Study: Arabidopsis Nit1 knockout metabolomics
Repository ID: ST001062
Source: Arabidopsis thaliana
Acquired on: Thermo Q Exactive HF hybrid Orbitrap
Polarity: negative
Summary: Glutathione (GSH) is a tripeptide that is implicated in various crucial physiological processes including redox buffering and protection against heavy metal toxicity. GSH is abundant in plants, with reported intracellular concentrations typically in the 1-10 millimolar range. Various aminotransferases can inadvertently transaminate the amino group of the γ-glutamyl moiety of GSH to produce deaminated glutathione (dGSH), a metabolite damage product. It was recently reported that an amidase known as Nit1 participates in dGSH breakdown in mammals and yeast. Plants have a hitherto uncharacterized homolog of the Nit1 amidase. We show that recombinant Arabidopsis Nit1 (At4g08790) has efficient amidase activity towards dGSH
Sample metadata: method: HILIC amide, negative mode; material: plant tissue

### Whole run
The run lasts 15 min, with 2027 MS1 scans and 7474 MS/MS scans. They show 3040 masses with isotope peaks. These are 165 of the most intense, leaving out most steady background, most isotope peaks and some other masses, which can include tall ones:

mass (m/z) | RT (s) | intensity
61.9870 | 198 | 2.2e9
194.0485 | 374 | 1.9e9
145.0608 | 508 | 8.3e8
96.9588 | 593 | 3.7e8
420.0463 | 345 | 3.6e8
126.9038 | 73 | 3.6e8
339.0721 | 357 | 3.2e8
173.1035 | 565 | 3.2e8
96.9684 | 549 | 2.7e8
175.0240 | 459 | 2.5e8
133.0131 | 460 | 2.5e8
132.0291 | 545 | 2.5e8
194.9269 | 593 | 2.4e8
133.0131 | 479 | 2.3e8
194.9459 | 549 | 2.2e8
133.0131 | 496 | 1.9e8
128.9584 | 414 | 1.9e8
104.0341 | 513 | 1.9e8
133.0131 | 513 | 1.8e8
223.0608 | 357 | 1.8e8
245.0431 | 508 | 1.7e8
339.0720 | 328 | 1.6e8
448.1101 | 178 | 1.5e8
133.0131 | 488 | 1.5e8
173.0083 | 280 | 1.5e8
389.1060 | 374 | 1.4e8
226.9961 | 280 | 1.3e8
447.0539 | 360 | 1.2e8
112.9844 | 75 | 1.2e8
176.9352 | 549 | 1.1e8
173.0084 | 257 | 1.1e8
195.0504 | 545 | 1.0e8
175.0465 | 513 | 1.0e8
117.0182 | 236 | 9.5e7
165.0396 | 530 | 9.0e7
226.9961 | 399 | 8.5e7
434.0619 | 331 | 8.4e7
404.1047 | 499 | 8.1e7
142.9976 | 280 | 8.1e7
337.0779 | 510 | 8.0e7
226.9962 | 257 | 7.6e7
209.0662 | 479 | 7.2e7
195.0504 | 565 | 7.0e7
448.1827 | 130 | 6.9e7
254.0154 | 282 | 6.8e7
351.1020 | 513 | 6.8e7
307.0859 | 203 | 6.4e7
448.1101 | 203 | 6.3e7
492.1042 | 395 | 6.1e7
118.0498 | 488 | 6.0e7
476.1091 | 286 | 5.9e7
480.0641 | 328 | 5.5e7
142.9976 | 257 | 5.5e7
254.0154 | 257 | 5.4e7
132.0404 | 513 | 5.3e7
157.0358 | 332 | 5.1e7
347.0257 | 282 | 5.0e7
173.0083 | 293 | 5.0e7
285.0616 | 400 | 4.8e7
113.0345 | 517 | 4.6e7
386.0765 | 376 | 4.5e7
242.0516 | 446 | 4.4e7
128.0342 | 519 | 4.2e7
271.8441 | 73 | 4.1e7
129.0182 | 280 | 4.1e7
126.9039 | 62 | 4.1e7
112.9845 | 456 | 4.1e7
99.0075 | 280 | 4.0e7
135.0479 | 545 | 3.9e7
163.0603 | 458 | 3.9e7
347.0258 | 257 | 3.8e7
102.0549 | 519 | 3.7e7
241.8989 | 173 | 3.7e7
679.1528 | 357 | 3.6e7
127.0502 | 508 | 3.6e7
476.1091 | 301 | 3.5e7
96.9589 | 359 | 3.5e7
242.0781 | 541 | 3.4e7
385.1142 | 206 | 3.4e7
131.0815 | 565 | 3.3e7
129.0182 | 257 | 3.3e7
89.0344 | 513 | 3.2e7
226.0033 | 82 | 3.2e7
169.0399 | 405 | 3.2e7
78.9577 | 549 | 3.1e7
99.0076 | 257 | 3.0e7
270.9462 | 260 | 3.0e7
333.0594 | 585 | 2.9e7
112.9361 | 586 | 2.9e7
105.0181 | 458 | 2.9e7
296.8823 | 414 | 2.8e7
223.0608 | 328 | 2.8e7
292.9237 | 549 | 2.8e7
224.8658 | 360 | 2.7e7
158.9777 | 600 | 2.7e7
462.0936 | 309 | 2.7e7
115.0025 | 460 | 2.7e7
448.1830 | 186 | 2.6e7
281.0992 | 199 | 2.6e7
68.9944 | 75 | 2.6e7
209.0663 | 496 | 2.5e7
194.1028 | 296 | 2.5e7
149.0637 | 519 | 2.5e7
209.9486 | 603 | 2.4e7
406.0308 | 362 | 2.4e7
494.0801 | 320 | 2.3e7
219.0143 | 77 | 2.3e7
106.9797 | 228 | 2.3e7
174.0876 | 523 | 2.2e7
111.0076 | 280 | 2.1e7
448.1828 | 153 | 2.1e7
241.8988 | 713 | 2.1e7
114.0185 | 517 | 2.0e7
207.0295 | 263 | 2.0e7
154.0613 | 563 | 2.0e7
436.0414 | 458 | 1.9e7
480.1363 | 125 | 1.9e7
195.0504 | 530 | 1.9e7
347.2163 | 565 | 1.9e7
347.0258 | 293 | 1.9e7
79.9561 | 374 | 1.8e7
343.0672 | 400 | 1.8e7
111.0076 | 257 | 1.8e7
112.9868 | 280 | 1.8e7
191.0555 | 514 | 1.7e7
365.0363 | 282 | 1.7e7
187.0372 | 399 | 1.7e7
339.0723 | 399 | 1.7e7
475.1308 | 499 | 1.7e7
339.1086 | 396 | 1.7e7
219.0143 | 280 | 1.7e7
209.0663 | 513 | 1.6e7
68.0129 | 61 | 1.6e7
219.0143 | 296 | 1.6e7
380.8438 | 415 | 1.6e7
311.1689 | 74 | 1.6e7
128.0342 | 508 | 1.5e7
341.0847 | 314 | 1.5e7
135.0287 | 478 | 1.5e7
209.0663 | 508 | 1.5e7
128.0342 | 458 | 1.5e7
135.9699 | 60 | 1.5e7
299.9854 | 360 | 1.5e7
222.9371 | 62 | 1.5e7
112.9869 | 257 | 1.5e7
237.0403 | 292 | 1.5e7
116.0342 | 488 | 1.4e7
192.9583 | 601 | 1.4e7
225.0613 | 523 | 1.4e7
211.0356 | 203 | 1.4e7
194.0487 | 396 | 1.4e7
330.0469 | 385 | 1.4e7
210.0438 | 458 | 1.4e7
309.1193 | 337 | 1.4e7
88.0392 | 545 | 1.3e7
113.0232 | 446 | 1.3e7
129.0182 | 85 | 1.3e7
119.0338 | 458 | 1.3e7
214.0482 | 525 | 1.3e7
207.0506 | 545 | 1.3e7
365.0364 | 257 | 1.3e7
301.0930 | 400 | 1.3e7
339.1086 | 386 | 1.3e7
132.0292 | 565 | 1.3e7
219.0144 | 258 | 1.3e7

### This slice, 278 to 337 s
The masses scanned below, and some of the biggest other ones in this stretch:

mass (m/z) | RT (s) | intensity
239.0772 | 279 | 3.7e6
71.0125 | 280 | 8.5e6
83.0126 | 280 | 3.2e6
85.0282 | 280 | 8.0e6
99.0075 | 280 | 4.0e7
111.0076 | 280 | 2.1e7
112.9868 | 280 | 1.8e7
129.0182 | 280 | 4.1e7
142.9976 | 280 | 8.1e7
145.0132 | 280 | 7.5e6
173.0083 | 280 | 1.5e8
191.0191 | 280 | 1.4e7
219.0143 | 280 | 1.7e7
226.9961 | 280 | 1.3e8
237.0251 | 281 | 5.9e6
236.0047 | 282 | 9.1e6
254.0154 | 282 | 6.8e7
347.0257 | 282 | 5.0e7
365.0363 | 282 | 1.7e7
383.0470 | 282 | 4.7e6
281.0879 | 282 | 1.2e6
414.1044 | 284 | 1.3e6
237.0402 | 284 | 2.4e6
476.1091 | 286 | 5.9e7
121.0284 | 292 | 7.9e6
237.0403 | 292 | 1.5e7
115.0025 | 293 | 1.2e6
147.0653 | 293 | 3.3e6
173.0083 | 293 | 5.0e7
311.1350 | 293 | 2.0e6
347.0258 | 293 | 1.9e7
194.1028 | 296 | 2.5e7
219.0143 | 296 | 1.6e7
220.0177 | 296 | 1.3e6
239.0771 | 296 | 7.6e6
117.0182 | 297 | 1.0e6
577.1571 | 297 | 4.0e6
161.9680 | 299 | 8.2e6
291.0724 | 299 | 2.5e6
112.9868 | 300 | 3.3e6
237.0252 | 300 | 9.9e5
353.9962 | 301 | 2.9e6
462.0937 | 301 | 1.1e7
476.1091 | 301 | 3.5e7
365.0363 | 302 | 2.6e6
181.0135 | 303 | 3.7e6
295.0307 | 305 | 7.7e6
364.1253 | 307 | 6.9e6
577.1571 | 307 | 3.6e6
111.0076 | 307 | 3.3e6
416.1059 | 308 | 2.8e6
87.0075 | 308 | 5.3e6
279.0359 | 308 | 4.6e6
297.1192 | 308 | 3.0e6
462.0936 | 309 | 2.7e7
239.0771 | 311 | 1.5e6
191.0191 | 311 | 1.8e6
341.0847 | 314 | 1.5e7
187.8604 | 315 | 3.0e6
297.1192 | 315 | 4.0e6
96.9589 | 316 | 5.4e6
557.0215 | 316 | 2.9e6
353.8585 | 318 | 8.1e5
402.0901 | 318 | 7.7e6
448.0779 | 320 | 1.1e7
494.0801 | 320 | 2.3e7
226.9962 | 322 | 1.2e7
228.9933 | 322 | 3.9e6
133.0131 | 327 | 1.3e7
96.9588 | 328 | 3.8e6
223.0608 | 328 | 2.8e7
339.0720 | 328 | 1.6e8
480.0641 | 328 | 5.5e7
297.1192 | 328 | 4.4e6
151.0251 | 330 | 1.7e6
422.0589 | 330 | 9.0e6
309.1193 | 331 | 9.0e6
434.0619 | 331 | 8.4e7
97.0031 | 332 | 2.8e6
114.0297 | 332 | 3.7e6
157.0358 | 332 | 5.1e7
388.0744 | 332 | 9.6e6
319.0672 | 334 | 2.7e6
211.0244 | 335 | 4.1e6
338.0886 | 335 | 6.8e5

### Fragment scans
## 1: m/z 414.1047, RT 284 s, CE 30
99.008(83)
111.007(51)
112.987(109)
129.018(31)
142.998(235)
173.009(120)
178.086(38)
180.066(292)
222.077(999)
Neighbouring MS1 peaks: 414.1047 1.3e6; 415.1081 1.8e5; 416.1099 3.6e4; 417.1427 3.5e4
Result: Formula candidates: C17H20NO11- 0.69; C14H24NO11S- 0.09. If right, neutral C17H21NO11, [M-H]-. Under C17H20NO11-: fragment formulas: 222.077 C11H12NO4-, 180.066 C9H10NO3-, 173.009 C6H5O6-, 142.998 C5H3O5-, 112.987 C4HO4-, 111.007 C5H3O3-, 99.008 C4H3O3-.

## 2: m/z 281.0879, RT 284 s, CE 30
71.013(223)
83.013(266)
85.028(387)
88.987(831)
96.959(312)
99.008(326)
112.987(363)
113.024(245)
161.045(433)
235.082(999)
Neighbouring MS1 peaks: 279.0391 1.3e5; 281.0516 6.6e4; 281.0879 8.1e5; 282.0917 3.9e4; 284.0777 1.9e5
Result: Ion formula C10H17O9-; adduct and structure open.
Peak assignments: 71.013 C3H3O2-; 83.013 C4H3O2-; 85.028 C4H5O2-; 88.987 C2HO4-; 99.008 C4H3O3-; 112.987 C4HO4-; 113.024 C5H5O3-; 161.045 C6H9O5-; 235.082 C9H15O7-

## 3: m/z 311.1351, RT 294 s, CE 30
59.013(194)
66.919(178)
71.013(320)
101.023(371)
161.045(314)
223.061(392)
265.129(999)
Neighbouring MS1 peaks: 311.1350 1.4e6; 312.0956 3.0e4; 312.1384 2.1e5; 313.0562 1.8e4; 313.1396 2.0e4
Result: Best ion formula, uncertain: C12H23O9-.
Peak assignments: 59.013 C2H3O2-; 71.013 C3H3O2-; 101.023 C4H5O3-; 161.045 C6H9O5-; 223.061 C11H11O5-; 265.129 C11H21O7-

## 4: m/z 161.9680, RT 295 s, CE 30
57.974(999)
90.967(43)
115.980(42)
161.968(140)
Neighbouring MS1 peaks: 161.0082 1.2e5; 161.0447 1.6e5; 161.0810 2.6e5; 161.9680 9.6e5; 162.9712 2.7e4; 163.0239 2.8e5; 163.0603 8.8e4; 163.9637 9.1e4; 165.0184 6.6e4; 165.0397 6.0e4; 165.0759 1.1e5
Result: Reads as inorganic or metal-containing ion.

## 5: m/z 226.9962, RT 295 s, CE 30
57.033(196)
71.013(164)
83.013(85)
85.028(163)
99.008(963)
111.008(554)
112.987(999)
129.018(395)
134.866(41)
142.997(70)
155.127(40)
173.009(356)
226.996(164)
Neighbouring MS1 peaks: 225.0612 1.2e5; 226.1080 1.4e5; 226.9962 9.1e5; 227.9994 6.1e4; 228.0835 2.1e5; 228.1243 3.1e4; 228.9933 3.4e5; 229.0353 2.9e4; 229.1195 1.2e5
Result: Likely formula C6H9ClO7 ([M-H]-, ion C6H8ClO7-).
Peak assignments: 57.033 C3H5O-; 71.013 C3H3O2-; 83.013 C4H3O2-; 85.028 C4H5O2-; 99.008 C4H3O3-; 111.008 C5H3O3-; 112.987 C4HO4-; 129.018 C5H5O4-; 142.997 C5H3O5-; 173.009 C6H5O6-; 226.996 C6H8ClO7- (precursor)
Candidates, with the chance of each: 0.08 O=C1OC(C(O)CO)C2(O)OC12O as [M+Cl]-; 0.07 5-[(1S)-1,2-dihydroxyethyl]-4-hydroperoxyoxolane-2,3-dione, O=C1OC(C(O)CO)C(OO)C1=O as [M+Cl]-; 0.06 5-[(1S)-1,2-dihydroxyethyl]-3,3-dihydroxyoxolane-2,4-dione, O=C1OC(C(O)CO)C(=O)C1(O)O as [M+Cl]-; 0.04 O=C(O)C(O)C(O)C(Cl)C(O)C(=O)O as [M-H]- (in silico); 0.75 none of these

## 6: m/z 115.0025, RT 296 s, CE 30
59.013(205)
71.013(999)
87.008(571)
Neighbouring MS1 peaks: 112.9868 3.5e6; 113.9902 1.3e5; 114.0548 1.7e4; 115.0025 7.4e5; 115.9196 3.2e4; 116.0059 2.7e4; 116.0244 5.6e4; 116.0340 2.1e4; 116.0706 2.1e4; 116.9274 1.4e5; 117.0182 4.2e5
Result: Likely formula C4H4O4 ([M-H]-, ion C4H3O4-). A better scan would help confirm this.
Peak assignments: 59.013 C2H3O2-; 71.013 C3H3O2-; 87.008 C3H3O3-
Candidates for C4H4O4 [M-H]-, with the chance of each: 0.04 Fumaric acid, O=C(O)C=CC(=O)O; 0.04 Formylpyruvate, O=CCC(=O)C(=O)O; 0.03 3-hydroxyoxolane-2,4-dione, O=C1COC(=O)C1O; 0.89 none of these

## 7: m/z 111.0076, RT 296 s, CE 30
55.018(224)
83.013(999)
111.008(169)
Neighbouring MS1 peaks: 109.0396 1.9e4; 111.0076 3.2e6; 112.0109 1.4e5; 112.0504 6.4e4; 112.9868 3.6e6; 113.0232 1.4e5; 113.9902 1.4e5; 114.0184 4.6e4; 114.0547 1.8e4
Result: Likely formula C5H4O3 ([M-H]-, ion C5H3O3-). A better scan would help confirm this.
Peak assignments: 55.018 C3H3O-; 83.013 C4H3O2-; 111.008 C5H3O3- (precursor)
Candidates for C5H4O3 [M-H]-, with the chance of each: 0.19 3-hydroxy-2H-pyran-2-one, O=c1occcc1O; 0.06 3-Hydroxy-4H-pyran-4-one, O=c1ccocc1O; 0.05 4-hydroxyfuran-3-carbaldehyde, O=Cc1cocc1O; 0.04 5-hydroxyfuran-2-carbaldehyde, O=Cc1ccc(O)o1; 0.66 none of these

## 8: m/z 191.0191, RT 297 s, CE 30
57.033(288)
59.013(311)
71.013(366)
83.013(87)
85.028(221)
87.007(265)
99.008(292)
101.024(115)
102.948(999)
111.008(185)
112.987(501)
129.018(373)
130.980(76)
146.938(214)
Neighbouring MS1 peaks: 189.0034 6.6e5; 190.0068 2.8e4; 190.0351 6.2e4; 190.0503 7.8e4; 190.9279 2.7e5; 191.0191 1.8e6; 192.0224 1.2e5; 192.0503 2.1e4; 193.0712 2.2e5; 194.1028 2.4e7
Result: Ion formula C6H7O7-; adduct and structure open.
Peak assignments: 57.033 C3H5O-; 59.013 C2H3O2-; 71.013 C3H3O2-; 83.013 C4H3O2-; 85.028 C4H5O2-; 87.007 C3H3O3-; 99.008 C4H3O3-; 101.024 C4H5O3-; 111.008 C5H3O3-; 112.987 C4HO4-; 129.018 C5H5O4-

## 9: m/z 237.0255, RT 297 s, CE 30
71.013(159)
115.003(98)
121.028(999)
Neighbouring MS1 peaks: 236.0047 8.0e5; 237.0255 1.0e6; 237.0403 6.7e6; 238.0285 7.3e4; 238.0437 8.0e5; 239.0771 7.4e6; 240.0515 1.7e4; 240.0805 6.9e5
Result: Ion formula C7H9O9-; adduct and structure open. This ion alone may not settle the call. The spectrum may be mixed.

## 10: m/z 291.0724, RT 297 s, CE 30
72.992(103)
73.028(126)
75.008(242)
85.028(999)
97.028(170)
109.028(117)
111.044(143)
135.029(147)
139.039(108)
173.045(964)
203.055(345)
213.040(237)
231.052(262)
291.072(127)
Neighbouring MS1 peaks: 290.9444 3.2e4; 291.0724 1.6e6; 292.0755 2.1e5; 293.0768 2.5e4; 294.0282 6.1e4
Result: Formula candidates: C11H15O9- 0.74; C12H11N4O5- 0.20. If right, neutral C11H16O9, [M-H]-. Under C11H15O9-: assigned product ions: 213.040 C9H9O6-, 203.055 C8H11O6-, 173.045 C7H9O5-, 139.039 C7H7O3-, 135.029 C4H7O5-, 111.044 C6H7O2-, 109.028 C6H5O2-, 97.028 C5H5O2-, 85.028 C4H5O2-, 75.008 C2H3O3-, 73.028 C3H5O2-, 72.992 C2HO3-.

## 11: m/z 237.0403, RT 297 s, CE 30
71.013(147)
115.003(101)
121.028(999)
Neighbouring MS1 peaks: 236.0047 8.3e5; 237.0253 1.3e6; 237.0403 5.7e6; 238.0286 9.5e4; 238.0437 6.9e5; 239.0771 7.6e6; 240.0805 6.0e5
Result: [M-H]- of C11H10O6; best candidate, uncertain: 2-(benzoyloxy)butanedioic acid, O=C(O)CC(OC(=O)c1ccccc1)C(=O)O.
Peak assignments: 71.013 C3H3O2-; 115.003 C4H3O4-; 121.028 C7H5O2-
Candidates for C11H10O6 [M-H]-, with the chance of each: 0.70 2-(benzoyloxy)butanedioic acid, O=C(O)CC(OC(=O)c1ccccc1)C(=O)O; 0.30 none of these

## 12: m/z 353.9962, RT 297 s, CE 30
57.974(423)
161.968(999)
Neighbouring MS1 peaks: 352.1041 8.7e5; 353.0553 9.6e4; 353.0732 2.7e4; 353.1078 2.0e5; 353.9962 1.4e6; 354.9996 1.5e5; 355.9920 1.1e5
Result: Reads as inorganic or metal-containing ion. A better scan would help confirm this.

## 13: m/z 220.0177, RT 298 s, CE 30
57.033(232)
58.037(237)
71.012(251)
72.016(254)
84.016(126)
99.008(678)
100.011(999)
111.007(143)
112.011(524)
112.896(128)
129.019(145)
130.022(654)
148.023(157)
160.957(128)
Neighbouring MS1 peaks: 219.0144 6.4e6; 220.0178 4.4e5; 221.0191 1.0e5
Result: Ion formula C7H7O8-; adduct and structure open. The selected precursor is its M+1 isotope peak.

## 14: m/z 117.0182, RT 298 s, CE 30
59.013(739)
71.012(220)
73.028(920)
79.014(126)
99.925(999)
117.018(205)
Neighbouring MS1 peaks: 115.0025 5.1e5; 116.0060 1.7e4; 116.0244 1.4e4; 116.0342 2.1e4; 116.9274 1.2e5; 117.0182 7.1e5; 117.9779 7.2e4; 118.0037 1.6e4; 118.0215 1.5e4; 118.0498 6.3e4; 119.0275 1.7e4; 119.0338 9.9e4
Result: Ion formula C4H5O4-; adduct and structure open.
Peak assignments: 59.013 C2H3O2-; 71.012 C3H3O2-; 73.028 C3H5O2-; 117.018 C4H5O4- (precursor)

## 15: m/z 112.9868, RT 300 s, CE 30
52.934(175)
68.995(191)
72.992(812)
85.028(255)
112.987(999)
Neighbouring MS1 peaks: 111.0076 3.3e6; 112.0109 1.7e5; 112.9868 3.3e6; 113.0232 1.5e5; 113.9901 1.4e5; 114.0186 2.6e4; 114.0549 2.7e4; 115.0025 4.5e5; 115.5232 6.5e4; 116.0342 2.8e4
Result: Best ion formula, uncertain: C4HO4-.
Candidates for C4H2O4 [M-H]-, with the chance of each: 0.26 Acetylenedicarboxylic acid, O=C(O)C#CC(=O)O; 0.74 none of these

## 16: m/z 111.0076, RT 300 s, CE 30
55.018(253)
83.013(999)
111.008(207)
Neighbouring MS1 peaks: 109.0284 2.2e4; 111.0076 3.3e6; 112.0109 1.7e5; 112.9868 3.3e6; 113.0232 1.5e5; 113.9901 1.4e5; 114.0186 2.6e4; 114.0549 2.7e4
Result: Likely formula C5H4O3 ([M-H]-, ion C5H3O3-). A better scan would help confirm this.
Peak assignments: 55.018 C3H3O-; 83.013 C4H3O2-; 111.008 C5H3O3- (precursor)
Candidates for C5H4O3 [M-H]-, with the chance of each: 0.22 3-hydroxy-2H-pyran-2-one, O=c1occcc1O; 0.03 3-Hydroxy-4H-pyran-4-one, O=c1ccocc1O; 0.75 none of these

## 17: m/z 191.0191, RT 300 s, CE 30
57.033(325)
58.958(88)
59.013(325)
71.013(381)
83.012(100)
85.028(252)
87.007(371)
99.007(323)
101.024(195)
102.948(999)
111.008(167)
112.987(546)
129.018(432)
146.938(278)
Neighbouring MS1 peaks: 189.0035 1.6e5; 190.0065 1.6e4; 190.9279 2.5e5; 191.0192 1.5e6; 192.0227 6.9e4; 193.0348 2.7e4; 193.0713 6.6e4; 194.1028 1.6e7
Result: Ion formula C6H7O7-; adduct and structure open.
Peak assignments: 57.033 C3H5O-; 59.013 C2H3O2-; 71.013 C3H3O2-; 83.012 C4H3O2-; 85.028 C4H5O2-; 87.007 C3H3O3-; 99.007 C4H3O3-; 101.024 C4H5O3-; 111.008 C5H3O3-; 112.987 C4HO4-; 129.018 C5H5O4-

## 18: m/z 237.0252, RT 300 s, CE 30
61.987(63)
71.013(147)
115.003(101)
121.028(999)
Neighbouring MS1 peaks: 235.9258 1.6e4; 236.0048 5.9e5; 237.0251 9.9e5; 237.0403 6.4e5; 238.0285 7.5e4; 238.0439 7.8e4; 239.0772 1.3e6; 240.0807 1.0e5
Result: Ion formula C7H9O9-; adduct and structure open. This ion alone may not settle the call.

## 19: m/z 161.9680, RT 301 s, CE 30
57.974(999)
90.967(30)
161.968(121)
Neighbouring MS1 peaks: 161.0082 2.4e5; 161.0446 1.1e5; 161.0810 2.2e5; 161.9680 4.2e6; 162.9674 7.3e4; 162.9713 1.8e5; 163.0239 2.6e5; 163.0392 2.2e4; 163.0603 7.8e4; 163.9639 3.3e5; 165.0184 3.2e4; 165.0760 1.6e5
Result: Reads as inorganic or metal-containing ion.

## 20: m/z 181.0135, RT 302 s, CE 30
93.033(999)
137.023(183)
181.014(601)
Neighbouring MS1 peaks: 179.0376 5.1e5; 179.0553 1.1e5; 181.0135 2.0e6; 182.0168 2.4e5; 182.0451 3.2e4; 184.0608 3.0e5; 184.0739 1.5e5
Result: Likely formula C8H6O5 ([M-H]-, ion C8H5O5-).
Peak assignments: 93.033 C6H5O-; 137.023 C7H5O3-; 181.014 C8H5O5- (precursor)
Candidates for C8H6O5 [M-H]-, with the chance of each: 0.22 2-hydroxyisophthalic acid, O=C(O)c1cccc(C(=O)O)c1O; 0.08 4-Hydroxyisophthalic acid, O=C(O)c1ccc(O)c(C(=O)O)c1; 0.07 5-Hydroxyisophthalic acid, O=C(O)c1cc(O)cc(C(=O)O)c1; 0.06 3-Hydroxyphthalic acid, O=C(O)c1cccc(O)c1C(=O)O; 0.05 2-Hydroxyterephthalic acid, O=C(O)c1ccc(C(=O)O)c(O)c1; 0.52 none of these

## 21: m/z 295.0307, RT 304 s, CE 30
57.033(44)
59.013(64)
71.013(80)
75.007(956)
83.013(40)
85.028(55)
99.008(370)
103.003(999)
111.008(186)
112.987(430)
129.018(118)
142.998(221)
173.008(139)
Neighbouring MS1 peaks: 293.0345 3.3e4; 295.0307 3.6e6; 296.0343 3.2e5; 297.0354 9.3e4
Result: Likely formula C9H12O11 ([M-H]-, ion C9H11O11-).
Peak assignments: 57.033 C3H5O-; 59.013 C2H3O2-; 71.013 C3H3O2-; 75.007 C2H3O3-; 85.028 C4H5O2-; 99.008 C4H3O3-; 103.003 C3H3O4-; 111.008 C5H3O3-; 112.987 C4HO4-; 129.018 C5H5O4-; 142.998 C5H3O5-; 173.008 C6H5O6-

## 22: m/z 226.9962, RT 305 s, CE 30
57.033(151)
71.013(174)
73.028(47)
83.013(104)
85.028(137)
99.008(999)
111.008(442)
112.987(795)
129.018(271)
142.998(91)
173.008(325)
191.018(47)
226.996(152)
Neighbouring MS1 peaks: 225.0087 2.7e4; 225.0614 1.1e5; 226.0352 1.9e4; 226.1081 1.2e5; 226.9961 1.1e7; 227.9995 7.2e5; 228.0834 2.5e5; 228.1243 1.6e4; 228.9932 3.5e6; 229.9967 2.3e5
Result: Likely formula C6H9ClO7 ([M-H]-, ion C6H8ClO7-).
Peak assignments: 57.033 C3H5O-; 71.013 C3H3O2-; 73.028 C3H5O2-; 83.013 C4H3O2-; 85.028 C4H5O2-; 99.008 C4H3O3-; 111.008 C5H3O3-; 112.987 C4HO4-; 129.018 C5H5O4-; 142.998 C5H3O5-; 173.008 C6H5O6-; 191.018 C6H7O7-; 226.996 C6H8ClO7- (precursor)
Candidates, with the chance of each: 0.08 O=C1OC(C(O)CO)C2(O)OC12O as [M+Cl]-; 0.07 5-[(1S)-1,2-dihydroxyethyl]-4-hydroperoxyoxolane-2,3-dione, O=C1OC(C(O)CO)C(OO)C1=O as [M+Cl]-; 0.06 5-[(1S)-1,2-dihydroxyethyl]-3,3-dihydroxyoxolane-2,4-dione, O=C1OC(C(O)CO)C(=O)C1(O)O as [M+Cl]-; 0.04 O=C(O)C(O)C(O)C(Cl)C(O)C(=O)O as [M-H]- (in silico); 0.75 none of these

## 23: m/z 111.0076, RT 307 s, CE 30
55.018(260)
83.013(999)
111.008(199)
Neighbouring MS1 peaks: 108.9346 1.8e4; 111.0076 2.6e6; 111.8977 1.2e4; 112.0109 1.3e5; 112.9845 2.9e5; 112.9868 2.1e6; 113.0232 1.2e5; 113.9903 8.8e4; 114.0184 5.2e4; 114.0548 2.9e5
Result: Likely formula C5H4O3 ([M-H]-, ion C5H3O3-). A better scan would help confirm this.
Peak assignments: 55.018 C3H3O-; 83.013 C4H3O2-; 111.008 C5H3O3- (precursor)
Candidates for C5H4O3 [M-H]-, with the chance of each: 0.22 3-hydroxy-2H-pyran-2-one, O=c1occcc1O; 0.03 3-Hydroxy-4H-pyran-4-one, O=c1ccocc1O; 0.75 none of these

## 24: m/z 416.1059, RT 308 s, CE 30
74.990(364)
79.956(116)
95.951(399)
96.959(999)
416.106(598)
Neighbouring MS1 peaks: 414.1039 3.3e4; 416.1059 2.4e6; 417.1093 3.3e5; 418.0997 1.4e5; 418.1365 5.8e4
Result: Likely formula C14H27NO9S2 ([M-H]-, ion C14H26NO9S2-). Likely class: Organooxygen compounds.
Peak assignments: 74.990 C2H3OS-; 96.959 HO4S-; 416.106 C14H26NO9S2- (precursor)

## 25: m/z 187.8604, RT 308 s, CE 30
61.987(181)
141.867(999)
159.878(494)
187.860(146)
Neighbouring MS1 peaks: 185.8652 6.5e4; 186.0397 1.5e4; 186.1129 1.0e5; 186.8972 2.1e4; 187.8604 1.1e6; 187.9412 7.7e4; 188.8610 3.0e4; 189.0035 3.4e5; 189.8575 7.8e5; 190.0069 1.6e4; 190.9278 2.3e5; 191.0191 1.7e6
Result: Reads as inorganic or metal-containing ion.

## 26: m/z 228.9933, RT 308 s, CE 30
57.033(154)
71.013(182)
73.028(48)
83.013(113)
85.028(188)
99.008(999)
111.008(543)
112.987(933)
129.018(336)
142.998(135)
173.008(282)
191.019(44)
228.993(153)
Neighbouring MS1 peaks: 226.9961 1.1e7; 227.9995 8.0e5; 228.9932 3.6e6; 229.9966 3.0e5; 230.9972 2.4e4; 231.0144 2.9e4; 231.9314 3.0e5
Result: Best ion formula, uncertain: C6H8ClO7-. The selected precursor is its M+2 isotope peak.

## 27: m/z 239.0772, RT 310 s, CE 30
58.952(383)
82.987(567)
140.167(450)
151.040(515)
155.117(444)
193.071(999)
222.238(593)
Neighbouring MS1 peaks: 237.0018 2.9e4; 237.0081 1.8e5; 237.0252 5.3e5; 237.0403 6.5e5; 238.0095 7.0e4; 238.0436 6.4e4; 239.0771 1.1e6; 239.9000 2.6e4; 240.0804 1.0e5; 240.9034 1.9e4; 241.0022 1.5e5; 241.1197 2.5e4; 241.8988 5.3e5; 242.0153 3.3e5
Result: Best ion formula, uncertain: C8H15O8-. A better scan would help confirm this. Some main peaks are unassigned, so the spectrum may be mixed.

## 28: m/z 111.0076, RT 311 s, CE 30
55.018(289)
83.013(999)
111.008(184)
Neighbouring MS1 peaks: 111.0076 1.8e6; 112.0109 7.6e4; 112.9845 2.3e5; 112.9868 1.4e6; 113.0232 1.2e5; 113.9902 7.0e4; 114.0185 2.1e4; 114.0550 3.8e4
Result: Likely formula C5H4O3 ([M-H]-, ion C5H3O3-). A better scan would help confirm this.
Peak assignments: 55.018 C3H3O-; 83.013 C4H3O2-; 111.008 C5H3O3- (precursor)
Candidates for C5H4O3 [M-H]-, with the chance of each: 0.22 3-hydroxy-2H-pyran-2-one, O=c1occcc1O; 0.03 3-Hydroxy-4H-pyran-4-one, O=c1ccocc1O; 0.75 none of these

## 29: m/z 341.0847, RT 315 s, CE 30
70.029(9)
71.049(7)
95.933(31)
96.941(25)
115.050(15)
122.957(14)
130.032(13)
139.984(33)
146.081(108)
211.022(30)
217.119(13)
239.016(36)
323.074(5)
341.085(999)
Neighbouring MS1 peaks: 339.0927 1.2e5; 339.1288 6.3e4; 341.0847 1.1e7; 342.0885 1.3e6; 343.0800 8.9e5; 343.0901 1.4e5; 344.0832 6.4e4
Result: Likely formula C11H22N2O6S2 ([M-H]-, ion C11H21N2O6S2-).
Peak assignments: 70.029 C3H4NO-; 71.049 C4H7O-; 96.941 HO2S2-; 115.050 C4H7N2O2-; 122.957 C2H3O2S2-; 130.032 C5H8NOS-; 139.984 C2H6NO2S2-; 146.081 C6H12NO3-; 217.119 C9H17N2O4-; 239.016 C6H11N2O4S2-; 323.074 C11H19N2O5S2-; 341.085 C11H21N2O6S2- (precursor)
Candidates for C11H22N2O6S2 [M-H]-, with the chance of each: 0.12 CC(C)(CO)C(O)C(=O)NCCC(=O)NCCS(=O)(=O)S (in silico); 0.88 none of these

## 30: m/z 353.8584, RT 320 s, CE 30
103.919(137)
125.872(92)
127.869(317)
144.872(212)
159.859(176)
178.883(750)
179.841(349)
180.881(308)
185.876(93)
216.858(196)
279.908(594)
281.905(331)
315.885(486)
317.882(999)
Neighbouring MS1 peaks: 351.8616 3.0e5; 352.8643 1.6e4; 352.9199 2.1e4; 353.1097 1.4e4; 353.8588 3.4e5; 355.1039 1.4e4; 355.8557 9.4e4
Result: Reads as inorganic or metal-containing ion.

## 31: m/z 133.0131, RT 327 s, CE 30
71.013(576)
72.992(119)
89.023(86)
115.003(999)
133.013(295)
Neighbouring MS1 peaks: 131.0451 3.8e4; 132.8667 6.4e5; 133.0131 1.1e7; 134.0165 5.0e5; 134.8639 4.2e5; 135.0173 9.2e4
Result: [M-H]- of Malic acid (C4H6O5); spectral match. C(C(=O)O)C(O)C(=O)O Regioisomers cannot be ruled out by MS2.
Peak assignments: 71.013 C3H3O2-; 72.992 C2HO3-; 89.023 C3H5O3-; 115.003 C4H3O4-; 133.013 C4H5O5- (precursor)

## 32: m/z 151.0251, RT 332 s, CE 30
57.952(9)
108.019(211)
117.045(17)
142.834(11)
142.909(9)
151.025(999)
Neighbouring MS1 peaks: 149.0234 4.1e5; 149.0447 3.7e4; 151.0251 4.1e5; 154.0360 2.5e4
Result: Ion formula C5H3N4O2-; adduct and structure open.
Peak assignments: 108.019 C4H2N3O-; 151.025 C5H3N4O2- (precursor)

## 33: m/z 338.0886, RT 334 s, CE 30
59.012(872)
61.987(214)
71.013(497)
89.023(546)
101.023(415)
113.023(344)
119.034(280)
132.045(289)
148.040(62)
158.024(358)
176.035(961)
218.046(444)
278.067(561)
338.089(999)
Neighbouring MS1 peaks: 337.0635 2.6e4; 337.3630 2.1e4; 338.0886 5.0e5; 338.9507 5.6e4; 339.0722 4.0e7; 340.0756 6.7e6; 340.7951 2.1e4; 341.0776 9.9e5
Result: Ion formula C15H16NO8-; adduct and structure open.
Peak assignments: 59.012 C2H3O2-; 71.013 C3H3O2-; 89.023 C3H5O3-; 101.023 C4H5O3-; 113.023 C5H5O3-; 119.034 C4H7O4-; 132.045 C8H6NO-; 148.040 C8H6NO2-; 176.035 C9H6NO3-; 218.046 C11H8NO4-; 278.067 C13H12NO6-; 338.089 C15H16NO8- (precursor)

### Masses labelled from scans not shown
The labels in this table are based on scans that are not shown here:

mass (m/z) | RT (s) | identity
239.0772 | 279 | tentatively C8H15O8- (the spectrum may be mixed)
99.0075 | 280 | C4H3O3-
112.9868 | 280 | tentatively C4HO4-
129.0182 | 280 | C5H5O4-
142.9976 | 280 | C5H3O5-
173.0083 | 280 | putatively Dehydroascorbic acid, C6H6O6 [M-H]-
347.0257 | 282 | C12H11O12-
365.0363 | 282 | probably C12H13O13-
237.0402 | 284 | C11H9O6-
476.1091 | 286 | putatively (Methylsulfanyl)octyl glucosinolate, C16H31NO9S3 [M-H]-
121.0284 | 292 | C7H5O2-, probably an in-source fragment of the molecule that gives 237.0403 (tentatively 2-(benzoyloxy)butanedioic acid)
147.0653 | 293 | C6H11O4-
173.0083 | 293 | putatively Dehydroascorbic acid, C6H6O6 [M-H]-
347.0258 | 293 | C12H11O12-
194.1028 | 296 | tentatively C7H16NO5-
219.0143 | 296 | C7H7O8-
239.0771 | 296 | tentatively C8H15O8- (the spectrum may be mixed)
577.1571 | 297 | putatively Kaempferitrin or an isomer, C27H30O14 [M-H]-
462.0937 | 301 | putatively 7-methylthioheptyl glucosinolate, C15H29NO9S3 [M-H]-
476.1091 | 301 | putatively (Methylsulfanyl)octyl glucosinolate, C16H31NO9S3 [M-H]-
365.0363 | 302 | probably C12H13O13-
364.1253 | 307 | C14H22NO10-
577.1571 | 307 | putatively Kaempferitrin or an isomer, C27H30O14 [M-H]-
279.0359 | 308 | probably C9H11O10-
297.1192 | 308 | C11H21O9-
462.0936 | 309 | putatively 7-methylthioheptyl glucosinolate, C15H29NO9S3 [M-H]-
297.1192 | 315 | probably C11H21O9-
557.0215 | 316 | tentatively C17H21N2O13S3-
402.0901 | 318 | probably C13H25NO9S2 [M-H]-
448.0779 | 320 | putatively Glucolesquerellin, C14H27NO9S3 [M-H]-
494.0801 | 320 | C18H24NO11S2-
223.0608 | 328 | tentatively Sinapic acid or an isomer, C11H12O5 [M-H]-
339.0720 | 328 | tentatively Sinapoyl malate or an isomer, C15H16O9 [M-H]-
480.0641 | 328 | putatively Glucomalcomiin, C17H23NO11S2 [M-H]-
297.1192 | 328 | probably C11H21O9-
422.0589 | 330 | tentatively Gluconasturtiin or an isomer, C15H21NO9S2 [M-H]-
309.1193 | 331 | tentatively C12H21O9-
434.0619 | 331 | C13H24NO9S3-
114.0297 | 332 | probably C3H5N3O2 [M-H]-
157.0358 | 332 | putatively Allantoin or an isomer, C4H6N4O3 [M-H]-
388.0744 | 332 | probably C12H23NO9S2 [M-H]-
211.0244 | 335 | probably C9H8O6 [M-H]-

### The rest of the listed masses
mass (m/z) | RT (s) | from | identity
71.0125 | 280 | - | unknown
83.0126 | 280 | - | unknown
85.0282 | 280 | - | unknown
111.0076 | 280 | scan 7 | probably C5H4O3 [M-H]-
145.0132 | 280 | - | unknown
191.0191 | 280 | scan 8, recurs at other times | C6H7O7- (perhaps background, or a peak's tail)
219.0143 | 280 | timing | probably [M+HCOO]- of the molecule that gives 173.0083 (putatively Dehydroascorbic acid)
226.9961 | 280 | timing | probably [M+Cl]- of the molecule that gives 237.0251 (C6H8O7)
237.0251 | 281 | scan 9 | probably C7H9O9- (the spectrum may be mixed), which with 226.9961, 254.0154 and 383.0470 fits [M+HCOO]- of C6H8O7
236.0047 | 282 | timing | probably [M+NO3]- of the molecule that gives 173.0083 (putatively Dehydroascorbic acid)
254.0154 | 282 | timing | probably [M+NO3]- of the molecule that gives 237.0251 (C6H8O7)
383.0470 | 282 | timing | probably [2M-H]- of the molecule that gives 237.0251 (C6H8O7)
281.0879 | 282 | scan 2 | C10H17O9-
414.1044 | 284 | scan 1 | unknown
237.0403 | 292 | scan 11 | tentatively 2-(benzoyloxy)butanedioic acid, C11H10O6 [M-H]-
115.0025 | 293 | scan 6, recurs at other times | probably C4H4O4 [M-H]- (perhaps background, or a peak's tail)
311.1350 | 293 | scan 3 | tentatively C12H23O9-
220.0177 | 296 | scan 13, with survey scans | probably an isotope peak of 219.0143
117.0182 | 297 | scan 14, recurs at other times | C4H5O4- (perhaps background, or a peak's tail)
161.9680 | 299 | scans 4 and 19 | probably an inorganic or metal-containing ion
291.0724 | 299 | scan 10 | unknown
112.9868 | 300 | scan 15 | tentatively C4HO4-
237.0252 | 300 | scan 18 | probably C7H9O9-
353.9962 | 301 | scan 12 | probably an inorganic or metal-containing ion
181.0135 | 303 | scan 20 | probably C8H6O5 [M-H]-
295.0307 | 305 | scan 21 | probably C9H12O11 [M-H]-
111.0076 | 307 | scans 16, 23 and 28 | probably C5H4O3 [M-H]-
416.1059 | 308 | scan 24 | probably C14H27NO9S2 [M-H]-
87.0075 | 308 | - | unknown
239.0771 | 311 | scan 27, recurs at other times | tentatively C8H15O8- (the spectrum may be mixed) (perhaps background, or a peak's tail)
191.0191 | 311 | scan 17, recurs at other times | C6H7O7- (perhaps background, or a peak's tail)
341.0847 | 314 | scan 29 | probably C11H22N2O6S2 [M-H]-
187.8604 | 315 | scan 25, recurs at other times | probably an inorganic or metal-containing ion (perhaps background, or a peak's tail)
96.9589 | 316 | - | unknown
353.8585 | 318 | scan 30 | probably an inorganic or metal-containing ion
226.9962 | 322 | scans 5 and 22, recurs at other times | probably C6H9ClO7 [M-H]- (perhaps background, or a peak's tail)
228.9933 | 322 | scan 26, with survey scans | probably an isotope peak of 226.9962
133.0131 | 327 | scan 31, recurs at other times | putatively Malic acid, C4H6O5 [M-H]- (perhaps background, or a peak's tail)
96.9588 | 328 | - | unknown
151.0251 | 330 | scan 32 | C5H3N4O2-
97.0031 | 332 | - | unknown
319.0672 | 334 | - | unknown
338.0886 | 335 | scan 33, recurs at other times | C15H16NO8- (perhaps background, or a peak's tail)

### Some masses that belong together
- At 280 s, 3 masses probably come from one molecule, putatively Dehydroascorbic acid (C6H6O6): 173.0083 [M-H]-, 219.0143 [M+HCOO]- and 236.0047 [M+NO3]-.
- At 281 s, 4 masses probably come from one molecule, C6H8O7: 237.0251 [M+HCOO]-, 226.9961 [M+Cl]-, 254.0154 [M+NO3]- and 383.0470 [2M-H]-.
- At 292 s, 2 masses probably come from one molecule, tentatively 2-(benzoyloxy)butanedioic acid (C11H10O6): 237.0403 [M-H]- and 121.0284 fragment.